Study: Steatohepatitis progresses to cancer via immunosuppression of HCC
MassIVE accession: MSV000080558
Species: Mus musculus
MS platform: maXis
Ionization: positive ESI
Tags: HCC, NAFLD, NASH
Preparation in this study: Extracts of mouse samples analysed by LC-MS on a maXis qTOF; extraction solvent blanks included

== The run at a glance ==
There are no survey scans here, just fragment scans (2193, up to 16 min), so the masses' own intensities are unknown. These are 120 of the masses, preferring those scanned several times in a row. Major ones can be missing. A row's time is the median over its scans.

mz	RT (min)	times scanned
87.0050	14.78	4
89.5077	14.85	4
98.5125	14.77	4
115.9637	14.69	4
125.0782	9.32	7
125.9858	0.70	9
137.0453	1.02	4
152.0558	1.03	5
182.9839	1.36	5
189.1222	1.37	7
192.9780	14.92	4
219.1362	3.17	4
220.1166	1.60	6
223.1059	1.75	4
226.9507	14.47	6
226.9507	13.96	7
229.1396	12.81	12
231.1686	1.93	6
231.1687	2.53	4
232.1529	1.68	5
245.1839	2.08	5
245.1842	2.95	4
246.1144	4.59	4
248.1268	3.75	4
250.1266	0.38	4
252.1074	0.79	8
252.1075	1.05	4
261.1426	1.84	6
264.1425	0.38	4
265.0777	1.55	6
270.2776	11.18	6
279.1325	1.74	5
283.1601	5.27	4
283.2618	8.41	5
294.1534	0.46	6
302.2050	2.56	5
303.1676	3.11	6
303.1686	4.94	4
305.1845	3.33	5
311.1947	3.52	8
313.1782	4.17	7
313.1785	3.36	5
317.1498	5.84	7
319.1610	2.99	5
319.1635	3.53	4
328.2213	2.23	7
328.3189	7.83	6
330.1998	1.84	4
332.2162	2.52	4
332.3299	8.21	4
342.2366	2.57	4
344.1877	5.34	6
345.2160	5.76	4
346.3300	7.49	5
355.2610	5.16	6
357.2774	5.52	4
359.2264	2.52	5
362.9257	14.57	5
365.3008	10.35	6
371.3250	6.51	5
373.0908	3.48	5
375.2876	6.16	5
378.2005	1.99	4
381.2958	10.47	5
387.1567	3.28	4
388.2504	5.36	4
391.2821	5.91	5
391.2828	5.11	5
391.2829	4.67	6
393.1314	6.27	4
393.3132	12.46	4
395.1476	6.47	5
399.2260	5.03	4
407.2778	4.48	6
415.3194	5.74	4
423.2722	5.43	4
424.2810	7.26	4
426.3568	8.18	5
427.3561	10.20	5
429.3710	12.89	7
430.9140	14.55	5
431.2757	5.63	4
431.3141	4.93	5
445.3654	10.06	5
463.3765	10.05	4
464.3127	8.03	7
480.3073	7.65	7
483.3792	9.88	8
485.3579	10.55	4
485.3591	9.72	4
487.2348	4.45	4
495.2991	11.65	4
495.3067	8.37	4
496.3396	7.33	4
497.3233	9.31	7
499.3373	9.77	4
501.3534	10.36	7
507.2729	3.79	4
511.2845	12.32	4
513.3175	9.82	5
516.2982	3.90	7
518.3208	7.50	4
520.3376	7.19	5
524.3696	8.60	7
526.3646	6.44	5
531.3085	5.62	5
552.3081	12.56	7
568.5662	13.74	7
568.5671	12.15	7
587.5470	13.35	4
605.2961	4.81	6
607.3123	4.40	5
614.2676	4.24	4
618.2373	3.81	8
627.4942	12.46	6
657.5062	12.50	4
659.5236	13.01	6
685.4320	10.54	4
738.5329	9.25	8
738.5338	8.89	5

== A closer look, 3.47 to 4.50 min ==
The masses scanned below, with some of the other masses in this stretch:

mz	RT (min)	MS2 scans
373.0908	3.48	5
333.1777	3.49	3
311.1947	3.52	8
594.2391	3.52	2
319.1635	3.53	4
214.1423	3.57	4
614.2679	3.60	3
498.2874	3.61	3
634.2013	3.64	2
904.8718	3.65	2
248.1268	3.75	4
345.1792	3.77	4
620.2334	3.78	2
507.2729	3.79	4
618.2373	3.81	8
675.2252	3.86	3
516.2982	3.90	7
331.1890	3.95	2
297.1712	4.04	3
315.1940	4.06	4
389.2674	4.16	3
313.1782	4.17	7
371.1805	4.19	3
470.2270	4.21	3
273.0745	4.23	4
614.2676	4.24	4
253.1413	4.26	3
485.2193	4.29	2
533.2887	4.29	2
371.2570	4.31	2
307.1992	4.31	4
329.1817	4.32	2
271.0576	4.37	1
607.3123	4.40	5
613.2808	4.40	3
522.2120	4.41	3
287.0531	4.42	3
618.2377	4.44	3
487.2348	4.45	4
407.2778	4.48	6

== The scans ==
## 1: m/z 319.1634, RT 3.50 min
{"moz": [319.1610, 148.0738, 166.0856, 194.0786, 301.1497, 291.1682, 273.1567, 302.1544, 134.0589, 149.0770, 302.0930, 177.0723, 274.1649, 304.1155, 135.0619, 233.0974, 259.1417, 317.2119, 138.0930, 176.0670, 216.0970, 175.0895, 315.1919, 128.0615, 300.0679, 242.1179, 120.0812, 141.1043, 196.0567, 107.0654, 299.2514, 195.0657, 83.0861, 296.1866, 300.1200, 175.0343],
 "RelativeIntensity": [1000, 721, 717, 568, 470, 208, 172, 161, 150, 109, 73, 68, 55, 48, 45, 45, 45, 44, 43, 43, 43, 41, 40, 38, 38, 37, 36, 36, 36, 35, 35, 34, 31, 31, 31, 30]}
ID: Likely formula C17H22N2O4 ([M+H]+, ion C17H23N2O4+).
Assigned peaks:
- m/z 83.0861 C6H11+
- m/z 120.0812 C8H10N+
- m/z 134.0589 C8H8NO+
- m/z 148.0738 C9H10NO+
- m/z 166.0856 C9H12NO2+
- m/z 194.0786 C10H12NO3+
- m/z 195.0657 C10H11O4+
- m/z 242.1179 C15H16NO2+ loss of C2H7NO2
- m/z 259.1417 C15H19N2O2+ loss of C2H4O2
- m/z 273.1567 C16H21N2O2+ loss of CH2O2
- m/z 291.1682 C16H23N2O3+ loss of CO
- m/z 319.1610 precursor

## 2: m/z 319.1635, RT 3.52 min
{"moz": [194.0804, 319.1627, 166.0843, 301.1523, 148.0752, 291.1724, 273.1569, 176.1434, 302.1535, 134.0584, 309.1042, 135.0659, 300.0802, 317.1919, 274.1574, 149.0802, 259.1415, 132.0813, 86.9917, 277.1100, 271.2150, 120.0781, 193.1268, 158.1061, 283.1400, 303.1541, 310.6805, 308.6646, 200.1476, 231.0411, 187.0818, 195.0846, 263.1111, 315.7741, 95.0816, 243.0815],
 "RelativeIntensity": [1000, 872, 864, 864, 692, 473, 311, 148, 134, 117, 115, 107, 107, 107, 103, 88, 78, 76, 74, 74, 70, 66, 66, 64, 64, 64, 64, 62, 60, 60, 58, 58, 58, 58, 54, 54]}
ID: Likely formula C17H22N2O4 ([M+H]+, ion C17H23N2O4+).
Assigned peaks:
- m/z 132.0813 C9H10N+
- m/z 134.0584 C8H8NO+
- m/z 135.0659 C5H11O4+
- m/z 148.0752 C9H10NO+
- m/z 166.0843 C9H12NO2+
- m/z 176.1434 C12H18N+
- m/z 194.0804 C10H12NO3+
- m/z 259.1415 C15H19N2O2+ loss of C2H4O2
- m/z 273.1569 C16H21N2O2+ loss of CH2O2
- m/z 301.1523 C17H21N2O3+ loss of H2O
- m/z 319.1627 precursor

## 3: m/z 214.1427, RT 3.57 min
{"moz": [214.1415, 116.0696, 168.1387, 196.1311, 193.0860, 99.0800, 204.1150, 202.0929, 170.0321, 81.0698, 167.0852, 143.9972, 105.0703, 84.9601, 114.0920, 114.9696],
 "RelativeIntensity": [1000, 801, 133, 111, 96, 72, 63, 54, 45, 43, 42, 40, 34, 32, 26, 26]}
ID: Likely formula C11H19NO3 ([M+H]+, ion C11H20NO3+). Class: Carboxylic acids and derivatives.
Assigned peaks:
- m/z 81.0698 C6H9+
- m/z 99.0800 C6H11O+
- m/z 105.0703 C8H9+
- m/z 116.0696 C5H10NO2+ loss of C6H10O
- m/z 168.1387 C10H18NO+ loss of CH2O2
- m/z 196.1311 C11H18NO2+ loss of H2O
- m/z 214.1415 precursor
Candidates for C11H19NO3 [M+H]+, with the chance of each:
- 10% 1-(4-methylpentanoyl)pyrrolidine-2-carboxylic acid, CC(C)CCC(=O)N1CCCC1C(=O)O (in silico)
- 4% 1-hexanoylpyrrolidine-2-carboxylic acid, CCCCCC(=O)N1CCCC1C(=O)O
- 86% something else

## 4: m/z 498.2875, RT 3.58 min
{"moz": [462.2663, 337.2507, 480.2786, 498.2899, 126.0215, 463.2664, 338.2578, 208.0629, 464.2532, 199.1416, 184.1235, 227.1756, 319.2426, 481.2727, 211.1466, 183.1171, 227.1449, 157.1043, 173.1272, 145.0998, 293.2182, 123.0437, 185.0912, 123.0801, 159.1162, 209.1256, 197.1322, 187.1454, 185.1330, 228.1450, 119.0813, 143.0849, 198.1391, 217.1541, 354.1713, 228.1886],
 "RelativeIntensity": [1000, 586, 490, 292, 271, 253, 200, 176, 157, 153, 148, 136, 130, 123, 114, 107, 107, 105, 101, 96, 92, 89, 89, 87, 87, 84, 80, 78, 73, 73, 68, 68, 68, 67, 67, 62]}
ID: [M+H-H2O]+ of C26H45NO7S: Taurocholic acid, CC(CCC(=O)NCCS(=O)(=O)O)C1CCC2C3C(O)CC4CC(O)CCC4(C)C3CC(O)C12C, or an isomer much like it.
Assigned peaks:
- m/z 123.0437 C7H7O2+
- m/z 123.0801 C8H11O+
- m/z 126.0215 C2H8NO3S+
- m/z 143.0849 C11H11+
- m/z 145.0998 C11H13+
- m/z 157.1043 C9H17S+
- m/z 159.1162 C12H15+
- m/z 183.1171 C14H15+
- m/z 185.1330 C14H17+
- m/z 197.1322 C15H17+
- m/z 208.0629 C7H14NO4S+
- m/z 211.1466 C16H19+
- m/z 227.1449 C13H23OS+
- m/z 337.2507 C24H33O+
- m/z 354.1713 C18H28NO4S+
- m/z 462.2663 C26H40NO4S+ loss of 2 H2O
- m/z 480.2786 C26H42NO5S+ loss of H2O
- m/z 498.2899 precursor
Candidates for C26H45NO7S [M+H-H2O]+, with the chance of each:
- 46% Taurocholic acid, CC(CCC(=O)NCCS(=O)(=O)O)C1CCC2C3C(O)CC4CC(O)CCC4(C)C3CC(O)C12C
- 7% CC(CCC(=O)NCCS(=O)(=O)O)C1CCC2C3(O)CCC4CC(O)CCC4(C)C3CC(O)C12C
- 47% something else

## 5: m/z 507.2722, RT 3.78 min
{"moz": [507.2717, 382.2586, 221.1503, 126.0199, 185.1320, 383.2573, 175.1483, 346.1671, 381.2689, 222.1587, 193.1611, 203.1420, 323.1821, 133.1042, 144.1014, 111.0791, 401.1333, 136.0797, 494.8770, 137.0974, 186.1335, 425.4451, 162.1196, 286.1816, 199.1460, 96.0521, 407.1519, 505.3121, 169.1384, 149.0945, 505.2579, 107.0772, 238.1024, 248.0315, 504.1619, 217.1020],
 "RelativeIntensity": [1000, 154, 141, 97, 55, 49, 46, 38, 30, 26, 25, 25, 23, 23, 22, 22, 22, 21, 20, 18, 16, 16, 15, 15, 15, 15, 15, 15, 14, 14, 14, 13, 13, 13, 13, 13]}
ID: Ion formula probably C23H43N2O8S+.
Assigned peaks:
- m/z 111.0791 C7H11O+
- m/z 133.1042 C7H17S+
- m/z 136.0797 C5H14NOS+
- m/z 144.1014 C7H14NO2+
- m/z 149.0945 C10H13O+
- m/z 175.1483 C13H19+
- m/z 185.1320 C14H17+
- m/z 199.1460 C15H19+
- m/z 203.1420 C14H19O+
- m/z 221.1503 C9H21N2O4+
- m/z 286.1816 C15H28NO2S+
- m/z 346.1671 C16H28NO5S+
- m/z 507.2717 precursor
Candidates for C23H42N2O8S [M+H]+, with the chance of each:
- 19% C[N+](C)(C)CC(CC(=O)[O-])OC(=O)CCCCCCCC=CCCCC(=O)NCCS(=O)(=O)O (in silico)
- 81% something else

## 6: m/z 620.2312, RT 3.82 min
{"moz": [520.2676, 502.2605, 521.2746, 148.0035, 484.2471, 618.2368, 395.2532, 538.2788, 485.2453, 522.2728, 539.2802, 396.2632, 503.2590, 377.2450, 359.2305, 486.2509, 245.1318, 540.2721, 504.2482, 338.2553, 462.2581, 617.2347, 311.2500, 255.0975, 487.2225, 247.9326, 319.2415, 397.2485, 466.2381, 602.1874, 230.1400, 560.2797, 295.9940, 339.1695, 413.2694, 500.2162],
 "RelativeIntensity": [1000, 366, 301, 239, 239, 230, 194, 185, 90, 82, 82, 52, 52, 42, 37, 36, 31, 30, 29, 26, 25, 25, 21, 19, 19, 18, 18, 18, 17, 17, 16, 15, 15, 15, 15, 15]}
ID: Ion formula probably C26H45NNaO10S2+. The selected precursor is its M+2 isotope peak.

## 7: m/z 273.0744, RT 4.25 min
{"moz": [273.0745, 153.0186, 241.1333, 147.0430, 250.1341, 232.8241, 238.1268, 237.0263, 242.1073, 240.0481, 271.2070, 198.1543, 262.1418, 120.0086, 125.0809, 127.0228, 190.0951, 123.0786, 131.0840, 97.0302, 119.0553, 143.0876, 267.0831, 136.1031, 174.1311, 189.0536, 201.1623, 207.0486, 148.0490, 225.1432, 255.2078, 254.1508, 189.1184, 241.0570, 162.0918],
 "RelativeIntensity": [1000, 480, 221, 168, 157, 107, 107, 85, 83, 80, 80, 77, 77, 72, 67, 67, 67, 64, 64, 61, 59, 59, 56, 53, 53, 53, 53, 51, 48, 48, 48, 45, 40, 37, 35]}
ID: Ion formula probably C15H13O5+.

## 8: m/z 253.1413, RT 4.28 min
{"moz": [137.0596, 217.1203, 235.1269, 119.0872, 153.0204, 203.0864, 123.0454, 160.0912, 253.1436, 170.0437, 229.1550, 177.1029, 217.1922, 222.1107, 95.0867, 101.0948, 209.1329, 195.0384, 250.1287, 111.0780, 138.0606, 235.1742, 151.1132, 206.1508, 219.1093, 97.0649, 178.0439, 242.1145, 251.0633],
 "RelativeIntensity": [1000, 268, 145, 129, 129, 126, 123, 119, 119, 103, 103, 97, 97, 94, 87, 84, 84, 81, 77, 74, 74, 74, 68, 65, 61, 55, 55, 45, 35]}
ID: Likely formula C14H20O4 ([M+H]+, ion C14H21O4+). This scan alone may not settle the call.
Assigned peaks:
- m/z 97.0649 C6H9O+
- m/z 101.0948 C6H13O+
- m/z 137.0596 C8H9O2+
- m/z 217.1203 C14H17O2+ loss of 2 H2O
- m/z 253.1436 precursor

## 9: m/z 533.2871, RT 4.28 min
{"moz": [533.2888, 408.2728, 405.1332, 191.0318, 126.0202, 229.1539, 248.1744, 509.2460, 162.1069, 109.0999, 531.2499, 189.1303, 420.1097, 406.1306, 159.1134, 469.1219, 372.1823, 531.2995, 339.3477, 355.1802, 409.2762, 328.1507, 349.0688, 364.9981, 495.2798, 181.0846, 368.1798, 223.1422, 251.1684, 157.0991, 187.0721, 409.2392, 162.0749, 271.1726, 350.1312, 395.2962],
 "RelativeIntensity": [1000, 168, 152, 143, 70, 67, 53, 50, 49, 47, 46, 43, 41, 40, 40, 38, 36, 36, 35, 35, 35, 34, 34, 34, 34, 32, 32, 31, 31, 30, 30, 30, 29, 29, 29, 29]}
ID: No formula scored well. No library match.

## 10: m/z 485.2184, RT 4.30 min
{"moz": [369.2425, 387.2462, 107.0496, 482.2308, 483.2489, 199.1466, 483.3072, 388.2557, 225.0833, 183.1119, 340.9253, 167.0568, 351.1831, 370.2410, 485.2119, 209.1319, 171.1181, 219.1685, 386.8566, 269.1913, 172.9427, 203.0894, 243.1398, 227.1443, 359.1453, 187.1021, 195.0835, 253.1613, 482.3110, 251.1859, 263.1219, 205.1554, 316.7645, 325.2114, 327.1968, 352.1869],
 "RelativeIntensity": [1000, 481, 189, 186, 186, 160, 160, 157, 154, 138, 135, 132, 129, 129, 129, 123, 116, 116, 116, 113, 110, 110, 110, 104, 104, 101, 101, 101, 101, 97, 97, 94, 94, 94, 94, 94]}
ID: Ion formula probably C24H37O8S+. This scan alone may not settle the call.
Assigned peaks:
- m/z 107.0496 C7H7O+
- m/z 171.1181 C10H19S+
- m/z 195.0835 C11H15OS+
- m/z 199.1466 C15H19+
- m/z 209.1319 C16H17+
- m/z 227.1443 C13H23OS+
- m/z 243.1398 C13H23O2S+
- m/z 251.1859 C12H27O5+
- m/z 269.1913 C16H29OS+
- m/z 351.1831 C16H31O6S+
- m/z 369.2425 C21H37O3S+

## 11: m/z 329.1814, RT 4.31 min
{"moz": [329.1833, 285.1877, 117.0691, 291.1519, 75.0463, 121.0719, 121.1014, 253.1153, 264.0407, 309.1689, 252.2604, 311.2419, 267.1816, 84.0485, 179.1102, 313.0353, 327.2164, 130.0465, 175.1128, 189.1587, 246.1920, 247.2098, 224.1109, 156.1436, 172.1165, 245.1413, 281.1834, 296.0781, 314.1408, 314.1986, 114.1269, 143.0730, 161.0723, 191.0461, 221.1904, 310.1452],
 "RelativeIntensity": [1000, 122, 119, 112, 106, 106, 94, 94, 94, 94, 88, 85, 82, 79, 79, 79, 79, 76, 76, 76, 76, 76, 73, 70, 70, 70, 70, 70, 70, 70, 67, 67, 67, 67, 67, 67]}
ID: Ion formula probably C17H26N2NaO3+. Another ion of the same compound would help confirm this.

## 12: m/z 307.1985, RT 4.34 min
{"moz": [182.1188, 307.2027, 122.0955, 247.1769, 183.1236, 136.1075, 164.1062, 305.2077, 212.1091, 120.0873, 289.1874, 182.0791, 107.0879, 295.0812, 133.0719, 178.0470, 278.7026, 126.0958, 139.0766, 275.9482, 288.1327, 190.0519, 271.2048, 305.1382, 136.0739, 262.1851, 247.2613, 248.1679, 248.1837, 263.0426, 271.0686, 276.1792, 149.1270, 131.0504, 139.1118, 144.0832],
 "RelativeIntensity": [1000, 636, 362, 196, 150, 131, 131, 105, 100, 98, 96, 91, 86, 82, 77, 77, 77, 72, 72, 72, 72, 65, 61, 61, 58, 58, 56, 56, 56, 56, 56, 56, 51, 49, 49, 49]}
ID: Ion formula probably C17H27N2O3+. This scan alone may not settle the call.

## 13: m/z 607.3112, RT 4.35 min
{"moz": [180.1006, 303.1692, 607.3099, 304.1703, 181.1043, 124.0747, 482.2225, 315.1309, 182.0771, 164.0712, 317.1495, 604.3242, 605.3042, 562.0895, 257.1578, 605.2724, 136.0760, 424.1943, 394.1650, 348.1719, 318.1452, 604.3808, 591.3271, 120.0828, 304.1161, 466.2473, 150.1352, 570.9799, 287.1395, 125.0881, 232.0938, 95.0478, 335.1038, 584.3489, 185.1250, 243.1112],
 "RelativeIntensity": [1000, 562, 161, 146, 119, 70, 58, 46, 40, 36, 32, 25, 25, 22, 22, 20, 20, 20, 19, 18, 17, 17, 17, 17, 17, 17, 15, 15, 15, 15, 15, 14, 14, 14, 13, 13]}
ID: Likely formula C33H42N4O7 ([M+H]+, ion C33H43N4O7+). Class: Tetrapyrroles and derivatives.
Assigned peaks:
- m/z 124.0747 C7H10NO+
- m/z 180.1006 C10H14NO2+
- m/z 182.0771 C4H12N3O5+
- m/z 303.1692 C17H23N2O3+
- m/z 482.2225 C26H32N3O6+
- m/z 607.3099 precursor

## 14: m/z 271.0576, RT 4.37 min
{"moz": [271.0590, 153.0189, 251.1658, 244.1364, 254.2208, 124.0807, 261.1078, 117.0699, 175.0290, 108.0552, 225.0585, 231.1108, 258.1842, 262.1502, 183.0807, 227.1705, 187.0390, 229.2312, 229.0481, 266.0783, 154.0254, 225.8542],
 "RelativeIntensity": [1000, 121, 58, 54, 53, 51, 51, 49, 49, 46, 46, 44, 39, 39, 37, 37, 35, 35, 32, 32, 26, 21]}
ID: Composition C15H11O5+; not identified further. This scan alone may not settle the call.

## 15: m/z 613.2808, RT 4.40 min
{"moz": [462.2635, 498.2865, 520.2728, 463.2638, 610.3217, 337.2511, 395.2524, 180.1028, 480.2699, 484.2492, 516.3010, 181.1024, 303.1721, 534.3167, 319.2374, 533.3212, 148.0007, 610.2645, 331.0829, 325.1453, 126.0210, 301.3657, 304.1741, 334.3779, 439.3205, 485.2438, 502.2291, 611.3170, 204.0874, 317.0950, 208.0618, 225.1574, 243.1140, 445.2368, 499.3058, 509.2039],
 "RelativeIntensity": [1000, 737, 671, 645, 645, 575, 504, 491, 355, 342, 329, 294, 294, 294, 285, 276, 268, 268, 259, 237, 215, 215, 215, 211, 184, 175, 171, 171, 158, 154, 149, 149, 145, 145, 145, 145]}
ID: Ion formula probably C26H49N2O10S2+.
Assigned peaks:
- m/z 126.0210 C2H8NO3S+
- m/z 181.1024 C11H17S+
- m/z 208.0618 C7H14NO4S+
- m/z 225.1574 C12H21N2O2+
- m/z 498.2865 C23H48NO6S2+
- m/z 499.3058 C22H47N2O8S+
- m/z 502.2291 C24H40NO6S2+
- m/z 520.2728 C25H46NO6S2+ loss of CH3NO4
- m/z 533.3212 C26H49N2O7S+ loss of SO3

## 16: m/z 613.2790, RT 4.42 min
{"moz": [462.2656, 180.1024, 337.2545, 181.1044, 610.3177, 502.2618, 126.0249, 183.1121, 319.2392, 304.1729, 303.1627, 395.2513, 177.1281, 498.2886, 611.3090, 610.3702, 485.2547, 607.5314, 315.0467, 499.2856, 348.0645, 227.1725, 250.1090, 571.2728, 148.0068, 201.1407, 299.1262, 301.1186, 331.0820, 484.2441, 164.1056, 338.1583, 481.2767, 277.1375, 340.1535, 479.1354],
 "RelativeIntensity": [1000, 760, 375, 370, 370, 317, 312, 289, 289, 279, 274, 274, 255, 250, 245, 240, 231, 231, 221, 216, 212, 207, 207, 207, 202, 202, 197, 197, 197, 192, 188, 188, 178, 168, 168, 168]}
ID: Ion formula probably C26H49N2O10S2+. Another ion of the same compound would help confirm this.
Assigned peaks:
- m/z 148.0068 C4H6NO3S+
- m/z 164.1056 C10H14NO+
- m/z 177.1281 C12H17O+
- m/z 180.1024 C10H14NO2+
- m/z 183.1121 C9H15N2O2+
- m/z 201.1407 C10H21N2S+
- m/z 227.1725 C12H23N2O2+
- m/z 250.1090 C10H20NO4S+
- m/z 303.1627 C15H27O4S+
- m/z 498.2886 C23H48NO6S2+
- m/z 571.2728 C24H47N2O9S2+ loss of C2H2O

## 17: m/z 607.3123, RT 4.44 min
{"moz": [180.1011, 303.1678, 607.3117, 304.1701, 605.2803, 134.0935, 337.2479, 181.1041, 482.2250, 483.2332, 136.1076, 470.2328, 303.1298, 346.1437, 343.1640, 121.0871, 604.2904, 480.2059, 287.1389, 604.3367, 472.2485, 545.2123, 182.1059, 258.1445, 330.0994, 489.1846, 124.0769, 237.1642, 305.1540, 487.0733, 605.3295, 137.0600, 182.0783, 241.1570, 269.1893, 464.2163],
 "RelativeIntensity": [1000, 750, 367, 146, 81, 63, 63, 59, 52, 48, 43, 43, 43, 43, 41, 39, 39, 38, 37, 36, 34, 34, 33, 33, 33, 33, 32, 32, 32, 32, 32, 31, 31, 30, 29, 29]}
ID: Likely formula C33H42N4O7 ([M+H]+, ion C33H43N4O7+). Class: Tetrapyrroles and derivatives.
Assigned peaks:
- m/z 136.1076 C4H14N3O2+
- m/z 180.1011 C10H14NO2+
- m/z 303.1298 C11H19N4O6+
- m/z 303.1678 C17H23N2O3+
- m/z 337.2479 C19H33N2O3+
- m/z 343.1640 C19H23N2O4+
- m/z 346.1437 C22H20NO3+
- m/z 470.2328 C30H32NO4+
- m/z 482.2250 C26H32N3O6+
- m/z 483.2332 C28H35O7+
- m/z 607.3117 precursor

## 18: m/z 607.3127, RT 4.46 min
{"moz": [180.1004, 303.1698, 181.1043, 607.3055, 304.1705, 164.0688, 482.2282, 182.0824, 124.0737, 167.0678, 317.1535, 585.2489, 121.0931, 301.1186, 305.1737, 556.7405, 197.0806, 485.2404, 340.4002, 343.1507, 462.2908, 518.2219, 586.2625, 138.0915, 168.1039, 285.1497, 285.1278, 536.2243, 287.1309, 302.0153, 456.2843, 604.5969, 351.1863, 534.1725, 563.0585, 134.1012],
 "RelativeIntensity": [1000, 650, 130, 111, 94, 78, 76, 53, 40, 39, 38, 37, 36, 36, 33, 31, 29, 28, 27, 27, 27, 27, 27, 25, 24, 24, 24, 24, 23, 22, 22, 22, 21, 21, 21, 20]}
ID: Likely formula C33H42N4O7 ([M+H]+, ion C33H43N4O7+). Class: Tetrapyrroles and derivatives.
Assigned peaks:
- m/z 180.1004 C10H14NO2+
- m/z 303.1698 C17H23N2O3+
- m/z 607.3055 precursor

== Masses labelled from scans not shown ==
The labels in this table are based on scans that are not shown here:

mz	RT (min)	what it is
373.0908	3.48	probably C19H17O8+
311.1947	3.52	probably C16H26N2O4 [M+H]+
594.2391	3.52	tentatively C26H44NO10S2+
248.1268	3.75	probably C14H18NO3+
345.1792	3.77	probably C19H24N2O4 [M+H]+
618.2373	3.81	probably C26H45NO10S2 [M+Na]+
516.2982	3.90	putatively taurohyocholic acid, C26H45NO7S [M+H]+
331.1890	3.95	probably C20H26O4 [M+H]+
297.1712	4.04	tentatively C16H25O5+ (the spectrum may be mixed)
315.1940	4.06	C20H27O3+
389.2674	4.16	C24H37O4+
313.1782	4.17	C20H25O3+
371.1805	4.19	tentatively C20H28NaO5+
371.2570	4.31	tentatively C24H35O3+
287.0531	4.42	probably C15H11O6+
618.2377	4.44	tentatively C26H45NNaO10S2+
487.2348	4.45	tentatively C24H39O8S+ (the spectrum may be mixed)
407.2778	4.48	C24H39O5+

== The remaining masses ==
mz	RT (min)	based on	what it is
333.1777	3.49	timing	probably [M+Na]+ of the molecule that gives 311.1947 (C16H26N2O4)
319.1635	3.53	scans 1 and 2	probably C17H22N2O4 [M+H]+
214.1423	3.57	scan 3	probably C11H19NO3 [M+H]+
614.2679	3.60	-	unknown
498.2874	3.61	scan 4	Taurocholic acid or an isomer, C26H45NO7S [M+H-H2O]+
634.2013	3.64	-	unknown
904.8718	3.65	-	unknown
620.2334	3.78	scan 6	perhaps an isotope peak of C26H45NNaO10S2+
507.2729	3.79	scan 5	tentatively C23H43N2O8S+
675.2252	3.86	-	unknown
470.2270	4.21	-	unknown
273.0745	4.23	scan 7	tentatively C15H13O5+
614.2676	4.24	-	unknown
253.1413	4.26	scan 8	probably C14H20O4 [M+H]+
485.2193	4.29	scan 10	tentatively C24H37O8S+
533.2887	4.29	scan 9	unknown
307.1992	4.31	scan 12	tentatively C17H27N2O3+
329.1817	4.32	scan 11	tentatively C17H26N2NaO3+
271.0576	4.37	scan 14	probably C15H11O5+
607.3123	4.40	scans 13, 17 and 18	probably C33H42N4O7 [M+H]+
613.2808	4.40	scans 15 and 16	tentatively C26H49N2O10S2+
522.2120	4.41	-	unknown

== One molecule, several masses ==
- At 3.52 min, 2 masses probably come from one molecule, C16H26N2O4: 311.1947 [M+H]+ and 333.1777 [M+Na]+.